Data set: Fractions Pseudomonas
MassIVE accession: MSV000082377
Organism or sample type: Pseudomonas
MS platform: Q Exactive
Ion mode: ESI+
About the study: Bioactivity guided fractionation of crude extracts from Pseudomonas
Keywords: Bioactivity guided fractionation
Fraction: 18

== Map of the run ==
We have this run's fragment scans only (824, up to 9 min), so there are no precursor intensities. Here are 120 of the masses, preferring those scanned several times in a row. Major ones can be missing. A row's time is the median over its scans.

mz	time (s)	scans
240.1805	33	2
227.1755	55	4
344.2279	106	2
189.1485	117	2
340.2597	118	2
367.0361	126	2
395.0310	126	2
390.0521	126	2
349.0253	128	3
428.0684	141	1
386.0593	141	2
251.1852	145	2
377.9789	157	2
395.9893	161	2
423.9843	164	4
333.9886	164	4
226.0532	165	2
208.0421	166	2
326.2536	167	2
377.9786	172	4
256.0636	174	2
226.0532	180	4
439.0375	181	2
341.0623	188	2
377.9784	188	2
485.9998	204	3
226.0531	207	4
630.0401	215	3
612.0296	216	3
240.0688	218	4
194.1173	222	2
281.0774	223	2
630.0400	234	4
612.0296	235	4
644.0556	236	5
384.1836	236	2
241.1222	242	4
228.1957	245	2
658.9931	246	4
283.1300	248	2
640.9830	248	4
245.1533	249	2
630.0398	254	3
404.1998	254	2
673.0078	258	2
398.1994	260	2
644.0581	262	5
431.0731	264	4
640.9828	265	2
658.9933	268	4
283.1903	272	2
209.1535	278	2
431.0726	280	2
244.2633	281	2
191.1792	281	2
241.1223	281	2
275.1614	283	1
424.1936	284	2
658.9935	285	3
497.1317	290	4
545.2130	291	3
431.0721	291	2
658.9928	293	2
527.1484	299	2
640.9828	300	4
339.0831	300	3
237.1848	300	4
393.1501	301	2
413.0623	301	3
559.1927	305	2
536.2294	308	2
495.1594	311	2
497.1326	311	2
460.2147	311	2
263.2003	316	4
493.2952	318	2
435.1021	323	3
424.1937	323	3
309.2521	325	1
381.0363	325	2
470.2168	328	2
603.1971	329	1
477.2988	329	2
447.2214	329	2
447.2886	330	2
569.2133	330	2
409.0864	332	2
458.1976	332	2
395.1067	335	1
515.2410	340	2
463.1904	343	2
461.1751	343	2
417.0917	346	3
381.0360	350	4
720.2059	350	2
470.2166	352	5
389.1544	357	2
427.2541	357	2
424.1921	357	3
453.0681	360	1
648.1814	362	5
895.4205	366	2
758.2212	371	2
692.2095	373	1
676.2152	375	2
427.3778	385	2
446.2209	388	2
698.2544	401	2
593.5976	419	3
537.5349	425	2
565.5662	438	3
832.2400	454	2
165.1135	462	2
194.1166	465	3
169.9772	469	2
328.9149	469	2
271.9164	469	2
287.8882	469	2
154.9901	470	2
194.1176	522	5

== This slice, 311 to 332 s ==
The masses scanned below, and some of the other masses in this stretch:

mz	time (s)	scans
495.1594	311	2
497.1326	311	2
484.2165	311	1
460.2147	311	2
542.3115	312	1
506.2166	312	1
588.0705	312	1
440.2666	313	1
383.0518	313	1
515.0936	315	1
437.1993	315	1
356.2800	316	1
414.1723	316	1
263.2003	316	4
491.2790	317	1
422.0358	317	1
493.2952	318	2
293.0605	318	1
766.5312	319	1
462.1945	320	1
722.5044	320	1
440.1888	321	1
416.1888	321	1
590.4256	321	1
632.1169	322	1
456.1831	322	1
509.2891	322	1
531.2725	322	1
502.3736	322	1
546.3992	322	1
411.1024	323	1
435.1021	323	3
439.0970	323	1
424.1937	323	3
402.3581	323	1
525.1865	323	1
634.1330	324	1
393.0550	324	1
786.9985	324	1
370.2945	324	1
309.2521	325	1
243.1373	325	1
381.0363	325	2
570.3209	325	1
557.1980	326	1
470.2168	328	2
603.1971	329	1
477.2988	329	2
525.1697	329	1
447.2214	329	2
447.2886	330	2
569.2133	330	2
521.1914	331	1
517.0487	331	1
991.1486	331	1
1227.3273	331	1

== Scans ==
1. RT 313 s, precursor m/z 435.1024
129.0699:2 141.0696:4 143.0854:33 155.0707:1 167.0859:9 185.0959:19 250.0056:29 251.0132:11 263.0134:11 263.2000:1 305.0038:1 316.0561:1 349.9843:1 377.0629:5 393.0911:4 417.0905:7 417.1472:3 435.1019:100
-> Ion C25H21Cl2N2O+, likely [M+H]+ of C25H20Cl2N2O; structure open. A better scan would help confirm this.
Fragment ions: 129.0699 C10H9+ | 141.0696 C11H9+ | 143.0854 C11H11+ | 167.0859 C13H11+ | 185.0959 C13H13O+ | 251.0132 C12H9Cl2N2+ | 263.0134 C13H9Cl2N2+ | 393.0911 C23H19Cl2N2+ | 417.0905 C25H19Cl2N2+ | 435.1019 C25H21Cl2N2O+ precursor

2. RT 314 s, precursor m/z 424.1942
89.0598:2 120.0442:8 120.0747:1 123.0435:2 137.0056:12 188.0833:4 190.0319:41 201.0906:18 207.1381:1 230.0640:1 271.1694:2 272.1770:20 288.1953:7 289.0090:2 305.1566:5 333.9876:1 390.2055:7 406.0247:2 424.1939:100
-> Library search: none. Ranked ion formulas (unconfirmed): C25H30NO3S+, score 0.83. Assuming C25H30NO3S+: assigned product ions: 390.2055 C25H28NO3+, 305.1566 C18H25O2S+, 288.1953 C18H26NO2+, 271.1694 C18H23O2+, 201.0906 C13H13O2+, 190.0319 C10H8NOS+, 137.0056 C7H5OS+, 123.0435 C7H7O2+, 120.0442 C7H6NO+. Losses from the precursor: H2S to 390.2055.

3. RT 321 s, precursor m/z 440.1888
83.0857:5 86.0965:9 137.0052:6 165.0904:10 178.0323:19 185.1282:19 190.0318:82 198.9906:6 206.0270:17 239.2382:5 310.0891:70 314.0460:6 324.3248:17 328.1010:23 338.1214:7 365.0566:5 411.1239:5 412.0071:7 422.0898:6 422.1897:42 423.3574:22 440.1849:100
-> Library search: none. No formula scored well. Low-mass fragments fit 86.0965 C5H12N+, 83.0857 C6H11+.

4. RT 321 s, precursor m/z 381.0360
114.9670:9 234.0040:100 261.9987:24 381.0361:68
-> Best ion formula, uncertain: C19H13N2O3S2+.
Fragment ions: 114.9670 C4H3S2+ | 234.0040 C11H8NOS2+ | 261.9987 C12H8NO2S2+ | 381.0361 C19H13N2O3S2+ precursor

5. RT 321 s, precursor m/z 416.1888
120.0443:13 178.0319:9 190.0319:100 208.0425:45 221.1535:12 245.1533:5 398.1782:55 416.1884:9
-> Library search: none. Ranked ion formulas (unconfirmed): C17H31NNaO9+, score 0.56; C23H30NO4S+, score 0.39. The first would be C17H31NO9 as [M+Na]+. Assuming C17H31NNaO9+: assigned ions: 398.1782 C17H29NNaO8+, 245.1533 C16H21O2+, 221.1535 C14H21O2+, 208.0425 C4H11NNaO7+, 190.0319 C4H9NNaO6+, 178.0319 C3H9NNaO6+, 120.0443 C7H6NO+. Losses from the precursor: H2O to 398.1782.

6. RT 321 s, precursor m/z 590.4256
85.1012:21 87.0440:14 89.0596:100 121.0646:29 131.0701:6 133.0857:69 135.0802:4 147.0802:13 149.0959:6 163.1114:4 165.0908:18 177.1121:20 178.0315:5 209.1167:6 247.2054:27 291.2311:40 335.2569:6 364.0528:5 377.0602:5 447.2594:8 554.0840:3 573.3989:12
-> [M+NH4]+ of C31H56O9; a weak lead is CCCCCCCCCc1ccc(OCCOCCOCCOCCOCCOCCOCCOCCO)cc1 or something close to it. Likely class: Phenol ethers.
Fragment ions: 85.1012 C6H13+ | 87.0440 C4H7O2+ | 121.0646 C8H9O+ | 131.0701 C6H11O3+ | 135.0802 C9H11O+ | 147.0802 C10H11O+ | 149.0959 C10H13O+ | 163.1114 C11H15O+ | 165.0908 C10H13O2+ | 209.1167 C12H17O3+ | 247.2054 C17H27O+ | 291.2311 C19H31O2+ | 447.2594 C22H39O9+ | 573.3989 C31H57O9+
Candidates for C31H56O9 [M+NH4]+, with the chance of each: CCCCCCCCCc1ccc(OCCOCCOCCOCCOCCOCCOCCOCCO)cc1 0.30 | CCCCCCC(C)(C)c1ccc(OCCOCCOCCOCCOCCOCCOCCOCCO)cc1 0.20 | none of these 0.50

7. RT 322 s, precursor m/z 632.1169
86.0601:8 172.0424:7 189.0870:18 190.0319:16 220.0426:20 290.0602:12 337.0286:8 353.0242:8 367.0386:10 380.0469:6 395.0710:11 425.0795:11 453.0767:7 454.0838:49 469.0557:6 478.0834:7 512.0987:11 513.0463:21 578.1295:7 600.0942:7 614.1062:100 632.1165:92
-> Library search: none. Ranked ion formulas (unconfirmed): C21H25F3N3O16+, score 0.50. Losses from the precursor: H2O to 614.1062. Low-mass fragments fit 86.0601 C4H8NO+.

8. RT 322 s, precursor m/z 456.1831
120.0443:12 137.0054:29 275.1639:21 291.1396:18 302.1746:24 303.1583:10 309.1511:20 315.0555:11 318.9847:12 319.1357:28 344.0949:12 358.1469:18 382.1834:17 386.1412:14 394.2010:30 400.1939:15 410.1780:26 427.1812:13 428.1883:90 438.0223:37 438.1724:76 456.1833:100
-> Best ion formula, uncertain: C25H30NO5S+. This ion alone may not settle the call.
Fragment ions: 120.0443 C7H6NO+ | 137.0054 C7H5OS+ | 275.1639 C17H23O3+ | 302.1746 C18H24NO3+ | 303.1583 C18H23O4+ | 309.1511 C17H25O3S+ | 315.0555 C16H13NO4S+• | 319.1357 C18H23O3S+ | 344.0949 C18H18NO4S+ | 358.1469 C20H24NO3S+ | 382.1834 C23H28NO2S+ | 386.1412 C21H24NO4S+ | 394.2010 C24H28NO4+ | 400.1939 C23H30NO3S+ | 410.1780 C24H28NO3S+ | 427.1812 C24H29NO4S+• | 428.1883 C24H30NO4S+ | 438.1724 C25H28NO4S+ | 456.1833 C25H30NO5S+ precursor

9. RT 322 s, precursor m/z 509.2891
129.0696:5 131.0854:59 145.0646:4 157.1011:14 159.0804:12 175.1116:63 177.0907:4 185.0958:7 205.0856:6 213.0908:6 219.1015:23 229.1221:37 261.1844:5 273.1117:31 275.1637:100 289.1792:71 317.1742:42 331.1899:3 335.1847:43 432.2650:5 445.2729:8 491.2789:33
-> Best ion formula, uncertain: C31H41O6+.
Fragment ions: 129.0696 C10H9+ | 131.0854 C10H11+ | 145.0646 C10H9O+ | 157.1011 C12H13+ | 159.0804 C11H11O+ | 175.1116 C12H15O+ | 177.0907 C11H13O2+ | 185.0958 C13H13O+ | 205.0856 C12H13O3+ | 213.0908 C14H13O2+ | 219.1015 C13H15O3+ | 229.1221 C15H17O2+ | 261.1844 C17H25O2+ | 273.1117 C16H17O4+ | 275.1637 C17H23O3+ | 289.1792 C18H25O3+ | 317.1742 C19H25O4+ | 335.1847 C19H27O5+ | 445.2729 C30H37O3+ | 491.2789 C31H39O5+

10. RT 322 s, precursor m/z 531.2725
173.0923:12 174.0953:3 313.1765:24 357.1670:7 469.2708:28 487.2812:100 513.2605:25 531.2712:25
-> Best ion formula, uncertain: C31H40NaO6+. This ion alone may not settle the call.
Fragment ions: 313.1765 C18H26NaO3+ | 357.1670 C19H26NaO5+ | 469.2708 C30H38NaO3+ | 487.2812 C30H40NaO4+ | 513.2605 C31H38NaO5+ | 531.2712 C31H40NaO6+ precursor

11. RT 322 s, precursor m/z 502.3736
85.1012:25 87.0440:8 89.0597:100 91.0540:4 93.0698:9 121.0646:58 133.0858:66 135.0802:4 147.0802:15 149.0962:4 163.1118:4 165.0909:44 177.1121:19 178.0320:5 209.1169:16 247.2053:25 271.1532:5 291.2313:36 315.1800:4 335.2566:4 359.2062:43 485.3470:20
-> Ion C27H52NO7+, likely [M+NH4]+ of C27H48O7; structure open. Likely class: Benzene and substituted derivatives.
Fragment ions: 85.1012 C6H13+ | 87.0440 C4H7O2+ | 93.0698 C7H9+ | 121.0646 C8H9O+ | 147.0802 C10H11O+ | 149.0962 C10H13O+ | 165.0909 C10H13O2+ | 209.1169 C12H17O3+ | 247.2053 C17H27O+ | 271.1532 C14H23O5+ | 359.2062 C18H31O7+ | 485.3470 C27H49O7+
Candidates for C27H48O7 [M+NH4]+, with the chance of each: CCCCCCC(C)(C)c1ccc(OCCOCCOCCOCCOCCOCCO)cc1 0.21 | CCCCCCCCCc1ccc(OCCOCCOCCOCCOCCOCCO)cc1 0.14 | none of these 0.65

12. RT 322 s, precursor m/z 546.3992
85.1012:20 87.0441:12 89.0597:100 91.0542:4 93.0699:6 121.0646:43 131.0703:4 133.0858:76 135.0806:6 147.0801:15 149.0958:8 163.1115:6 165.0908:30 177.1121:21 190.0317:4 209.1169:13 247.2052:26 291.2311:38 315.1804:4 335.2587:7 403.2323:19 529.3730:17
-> [M+NH4]+ of C29H52O8; a weak lead is CCCCCCCCCc1ccc(OCCOCCOCCOCCOCCOCCOCCO)cc1 or something close to it. Likely class: Benzene and substituted derivatives.
Fragment ions: 85.1012 C6H13+ | 87.0441 C4H7O2+ | 93.0699 C7H9+ | 121.0646 C8H9O+ | 135.0806 C9H11O+ | 147.0801 C10H11O+ | 149.0958 C10H13O+ | 163.1115 C11H15O+ | 165.0908 C10H13O2+ | 209.1169 C12H17O3+ | 247.2052 C17H27O+ | 291.2311 C19H31O2+ | 403.2323 C20H35O8+ | 529.3730 C29H53O8+
Candidates for C29H52O8 [M+NH4]+, with the chance of each: CCCCCCCCCc1ccc(OCCOCCOCCOCCOCCOCCOCCO)cc1 0.22 | CCCCCCC(C)(C)c1ccc(OCCOCCOCCOCCOCCOCCOCCO)cc1 0.18 | none of these 0.60

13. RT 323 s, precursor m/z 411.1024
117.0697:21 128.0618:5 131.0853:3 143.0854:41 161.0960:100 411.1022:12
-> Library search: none. Ranked ion formulas (unconfirmed): C23H21Cl2N2O+, score 0.38. Low-mass fragments fit 143.0854 C11H11+, 117.0697 C9H9+.

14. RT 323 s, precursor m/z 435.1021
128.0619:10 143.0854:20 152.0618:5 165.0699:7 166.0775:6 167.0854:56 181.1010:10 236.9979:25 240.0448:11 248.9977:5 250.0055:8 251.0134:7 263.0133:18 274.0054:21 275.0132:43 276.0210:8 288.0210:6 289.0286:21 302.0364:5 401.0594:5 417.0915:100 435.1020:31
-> Ion C25H21Cl2N2O+, likely [M+H]+ of C25H20Cl2N2O; structure open.
Fragment ions: 143.0854 C11H11+ | 165.0699 C13H9+ | 167.0854 C13H11+ | 181.1010 C14H13+ | 236.9979 C11H7Cl2N2+ | 248.9977 C12H7Cl2N2+ | 251.0134 C12H9Cl2N2+ | 263.0133 C13H9Cl2N2+ | 275.0132 C14H9Cl2N2+ | 289.0286 C15H11Cl2N2+ | 302.0364 C19H9ClNO+ | 401.0594 C24H15Cl2N2+ | 417.0915 C25H19Cl2N2+ | 435.1020 C25H21Cl2N2O+ precursor

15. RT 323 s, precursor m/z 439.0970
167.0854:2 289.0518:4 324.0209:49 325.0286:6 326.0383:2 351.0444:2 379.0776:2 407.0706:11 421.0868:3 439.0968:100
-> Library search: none. Ranked ion formulas (unconfirmed): C18H19N2O11+, score 0.57; C24H21Cl2N2O2+, score 0.26. The first would be C18H18N2O11 as [M+H]+. Assuming C18H19N2O11+: fragment formulas: 421.0868 C18H17N2O10+, 407.0706 C17H15N2O10+, 379.0776 C16H15N2O9+, 325.0286 C12H9N2O9+, 289.0518 C6H13N2O11+. Losses from the precursor: CH4O to 407.0706.

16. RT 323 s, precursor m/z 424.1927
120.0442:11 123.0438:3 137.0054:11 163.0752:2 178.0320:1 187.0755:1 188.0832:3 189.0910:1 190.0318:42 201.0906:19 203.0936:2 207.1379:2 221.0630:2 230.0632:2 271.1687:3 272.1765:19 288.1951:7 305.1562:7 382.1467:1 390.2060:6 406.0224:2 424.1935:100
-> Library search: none. Ranked ion formulas (unconfirmed): C25H30NO3S+, score 0.46. Losses from the precursor: H2S to 390.2060. Low-mass fragments fit 123.0438 C7H7O2+.

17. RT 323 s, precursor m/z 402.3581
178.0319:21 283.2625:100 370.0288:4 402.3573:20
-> [M]+ of C23H48NO4; a weak lead is 2-hexadecanoyloxyethyl-bis(2-hydroxyethyl)-methylazanium, CCCCCCCCCCCCCCCC(=O)OCC[N+](C)(CCO)CCO or something close to it.
Fragment ions: 283.2625 C18H35O2+ | 402.3573 C23H48NO4+ precursor

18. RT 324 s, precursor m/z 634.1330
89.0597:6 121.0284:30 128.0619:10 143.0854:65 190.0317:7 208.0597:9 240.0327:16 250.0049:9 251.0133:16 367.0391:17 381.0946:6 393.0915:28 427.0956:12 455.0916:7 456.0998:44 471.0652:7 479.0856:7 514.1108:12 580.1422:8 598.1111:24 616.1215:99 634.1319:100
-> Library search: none. Ranked ion formulas (unconfirmed): C27H28N3O13S+, score 0.18. Losses from the precursor: H2O to 616.1215, 2 H2O to 598.1111. Low-mass fragments fit 143.0854 C11H11+, 89.0597 C4H9O2+.

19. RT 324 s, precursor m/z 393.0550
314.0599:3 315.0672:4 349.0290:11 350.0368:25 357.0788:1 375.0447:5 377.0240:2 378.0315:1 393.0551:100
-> Best ion formula, uncertain: C22H15Cl2N2O+.
Fragment ions: 314.0599 C20H11ClN2+• | 315.0672 C20H12ClN2+ | 349.0290 C20H11Cl2N2+ | 350.0368 C20H12Cl2N2+• | 375.0447 C22H13Cl2N2+ | 377.0240 C21H11Cl2N2O+ | 393.0551 C22H15Cl2N2O+ precursor
Candidates for C22H14Cl2N2O [M+H]+, with the chance of each: CN1C(=O)C2(C(c3ccc(Cl)cc3)=Nc3ccc(Cl)cc32)c2ccccc21 0.12 | none of these 0.88

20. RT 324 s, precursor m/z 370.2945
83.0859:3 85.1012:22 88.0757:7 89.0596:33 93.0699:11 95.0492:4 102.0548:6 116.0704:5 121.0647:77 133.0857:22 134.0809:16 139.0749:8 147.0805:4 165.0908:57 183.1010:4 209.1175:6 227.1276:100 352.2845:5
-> Ion formula C21H40NO4+; adduct and structure open. Likely class: Phenol ethers.
Fragment ions: 85.1012 C6H13+ | 93.0699 C7H9+ | 95.0492 C6H7O+ | 121.0647 C8H9O+ | 139.0749 C8H11O2+ | 165.0908 C10H13O2+ | 227.1276 C12H19O4+ | 352.2845 C21H38NO3+

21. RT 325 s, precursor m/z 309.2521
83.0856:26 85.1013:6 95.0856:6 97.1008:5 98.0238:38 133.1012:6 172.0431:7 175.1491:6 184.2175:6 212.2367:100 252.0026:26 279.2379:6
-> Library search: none. Ranked ion formulas (unconfirmed): C18H33N2O2+, score 0.22. Low-mass fragments fit 133.1012 C10H13+, 98.0238 C4H4NO2+, 97.1008 C7H13+, 95.0856 C7H11+, 85.1013 C6H13+, 83.0856 C6H11+.

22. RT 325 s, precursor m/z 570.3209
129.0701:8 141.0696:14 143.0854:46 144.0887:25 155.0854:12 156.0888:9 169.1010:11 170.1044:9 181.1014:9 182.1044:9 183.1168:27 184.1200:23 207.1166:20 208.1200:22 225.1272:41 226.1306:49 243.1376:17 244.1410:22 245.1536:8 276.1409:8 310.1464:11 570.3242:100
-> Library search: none. No formula scored well. Low-mass fragments fit 169.1010 C13H13+, 155.0854 C12H11+, 143.0854 C11H11+, 141.0696 C11H9+, 129.0701 C10H9+.

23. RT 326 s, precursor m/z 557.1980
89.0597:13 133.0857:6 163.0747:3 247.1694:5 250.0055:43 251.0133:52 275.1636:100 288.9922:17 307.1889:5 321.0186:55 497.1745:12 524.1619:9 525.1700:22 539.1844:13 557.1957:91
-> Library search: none. Ranked ion formulas (unconfirmed): C24H33N2O13+, score 0.31. Losses from the precursor: CH4O to 525.1700. Low-mass fragments fit 133.0857 C6H13O3+, 89.0597 C4H9O2+.

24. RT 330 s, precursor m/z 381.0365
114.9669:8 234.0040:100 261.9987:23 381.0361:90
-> Best ion formula, uncertain: C19H13N2O3S2+.
Fragment ions: 114.9669 C4H3S2+ | 234.0040 C11H8NOS2+ | 261.9987 C12H8NO2S2+ | 381.0361 C19H13N2O3S2+ precursor

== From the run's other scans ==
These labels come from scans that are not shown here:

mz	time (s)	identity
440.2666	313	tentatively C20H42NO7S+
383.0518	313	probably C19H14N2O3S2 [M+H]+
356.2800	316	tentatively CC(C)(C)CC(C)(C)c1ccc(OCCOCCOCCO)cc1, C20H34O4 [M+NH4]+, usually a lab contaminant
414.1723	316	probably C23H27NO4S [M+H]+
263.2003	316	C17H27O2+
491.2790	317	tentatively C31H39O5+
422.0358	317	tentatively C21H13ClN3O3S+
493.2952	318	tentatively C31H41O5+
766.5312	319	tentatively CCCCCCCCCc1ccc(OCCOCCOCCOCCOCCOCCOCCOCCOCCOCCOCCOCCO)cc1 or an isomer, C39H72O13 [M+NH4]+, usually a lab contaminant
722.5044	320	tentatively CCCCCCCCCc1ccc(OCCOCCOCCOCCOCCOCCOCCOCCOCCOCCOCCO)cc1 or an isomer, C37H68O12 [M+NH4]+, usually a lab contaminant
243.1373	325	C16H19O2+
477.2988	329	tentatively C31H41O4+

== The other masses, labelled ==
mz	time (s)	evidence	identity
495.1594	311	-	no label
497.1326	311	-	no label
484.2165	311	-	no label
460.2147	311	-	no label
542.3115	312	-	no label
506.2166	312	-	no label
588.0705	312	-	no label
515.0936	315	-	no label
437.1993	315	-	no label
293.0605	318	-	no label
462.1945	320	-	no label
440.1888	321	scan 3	no label
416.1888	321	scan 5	no label
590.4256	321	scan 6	tentatively CCCCCCCCCc1ccc(OCCOCCOCCOCCOCCOCCOCCOCCO)cc1 or an isomer, C31H56O9 [M+NH4]+, usually a lab contaminant
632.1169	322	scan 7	no label
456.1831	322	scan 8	tentatively C25H30NO5S+
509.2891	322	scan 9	tentatively C31H41O6+
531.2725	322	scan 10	tentatively C31H40NaO6+
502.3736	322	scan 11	probably C27H48O7 [M+NH4]+
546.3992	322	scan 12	tentatively CCCCCCCCCc1ccc(OCCOCCOCCOCCOCCOCCOCCO)cc1 or an isomer, C29H52O8 [M+NH4]+, usually a lab contaminant
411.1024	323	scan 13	no label
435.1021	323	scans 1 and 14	probably C25H20Cl2N2O [M+H]+
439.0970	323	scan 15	no label
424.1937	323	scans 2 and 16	no label
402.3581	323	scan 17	tentatively 2-hexadecanoyloxyethyl-bis(2-hydroxyethyl)-methylazanium or an isomer, C23H48NO4 [M]+, usually a lab contaminant
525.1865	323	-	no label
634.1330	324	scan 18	no label
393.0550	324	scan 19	tentatively C22H15Cl2N2O+
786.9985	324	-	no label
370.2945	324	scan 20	C21H40NO4+
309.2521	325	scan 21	no label
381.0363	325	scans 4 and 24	tentatively C19H13N2O3S2+
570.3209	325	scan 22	no label
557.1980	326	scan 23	no label
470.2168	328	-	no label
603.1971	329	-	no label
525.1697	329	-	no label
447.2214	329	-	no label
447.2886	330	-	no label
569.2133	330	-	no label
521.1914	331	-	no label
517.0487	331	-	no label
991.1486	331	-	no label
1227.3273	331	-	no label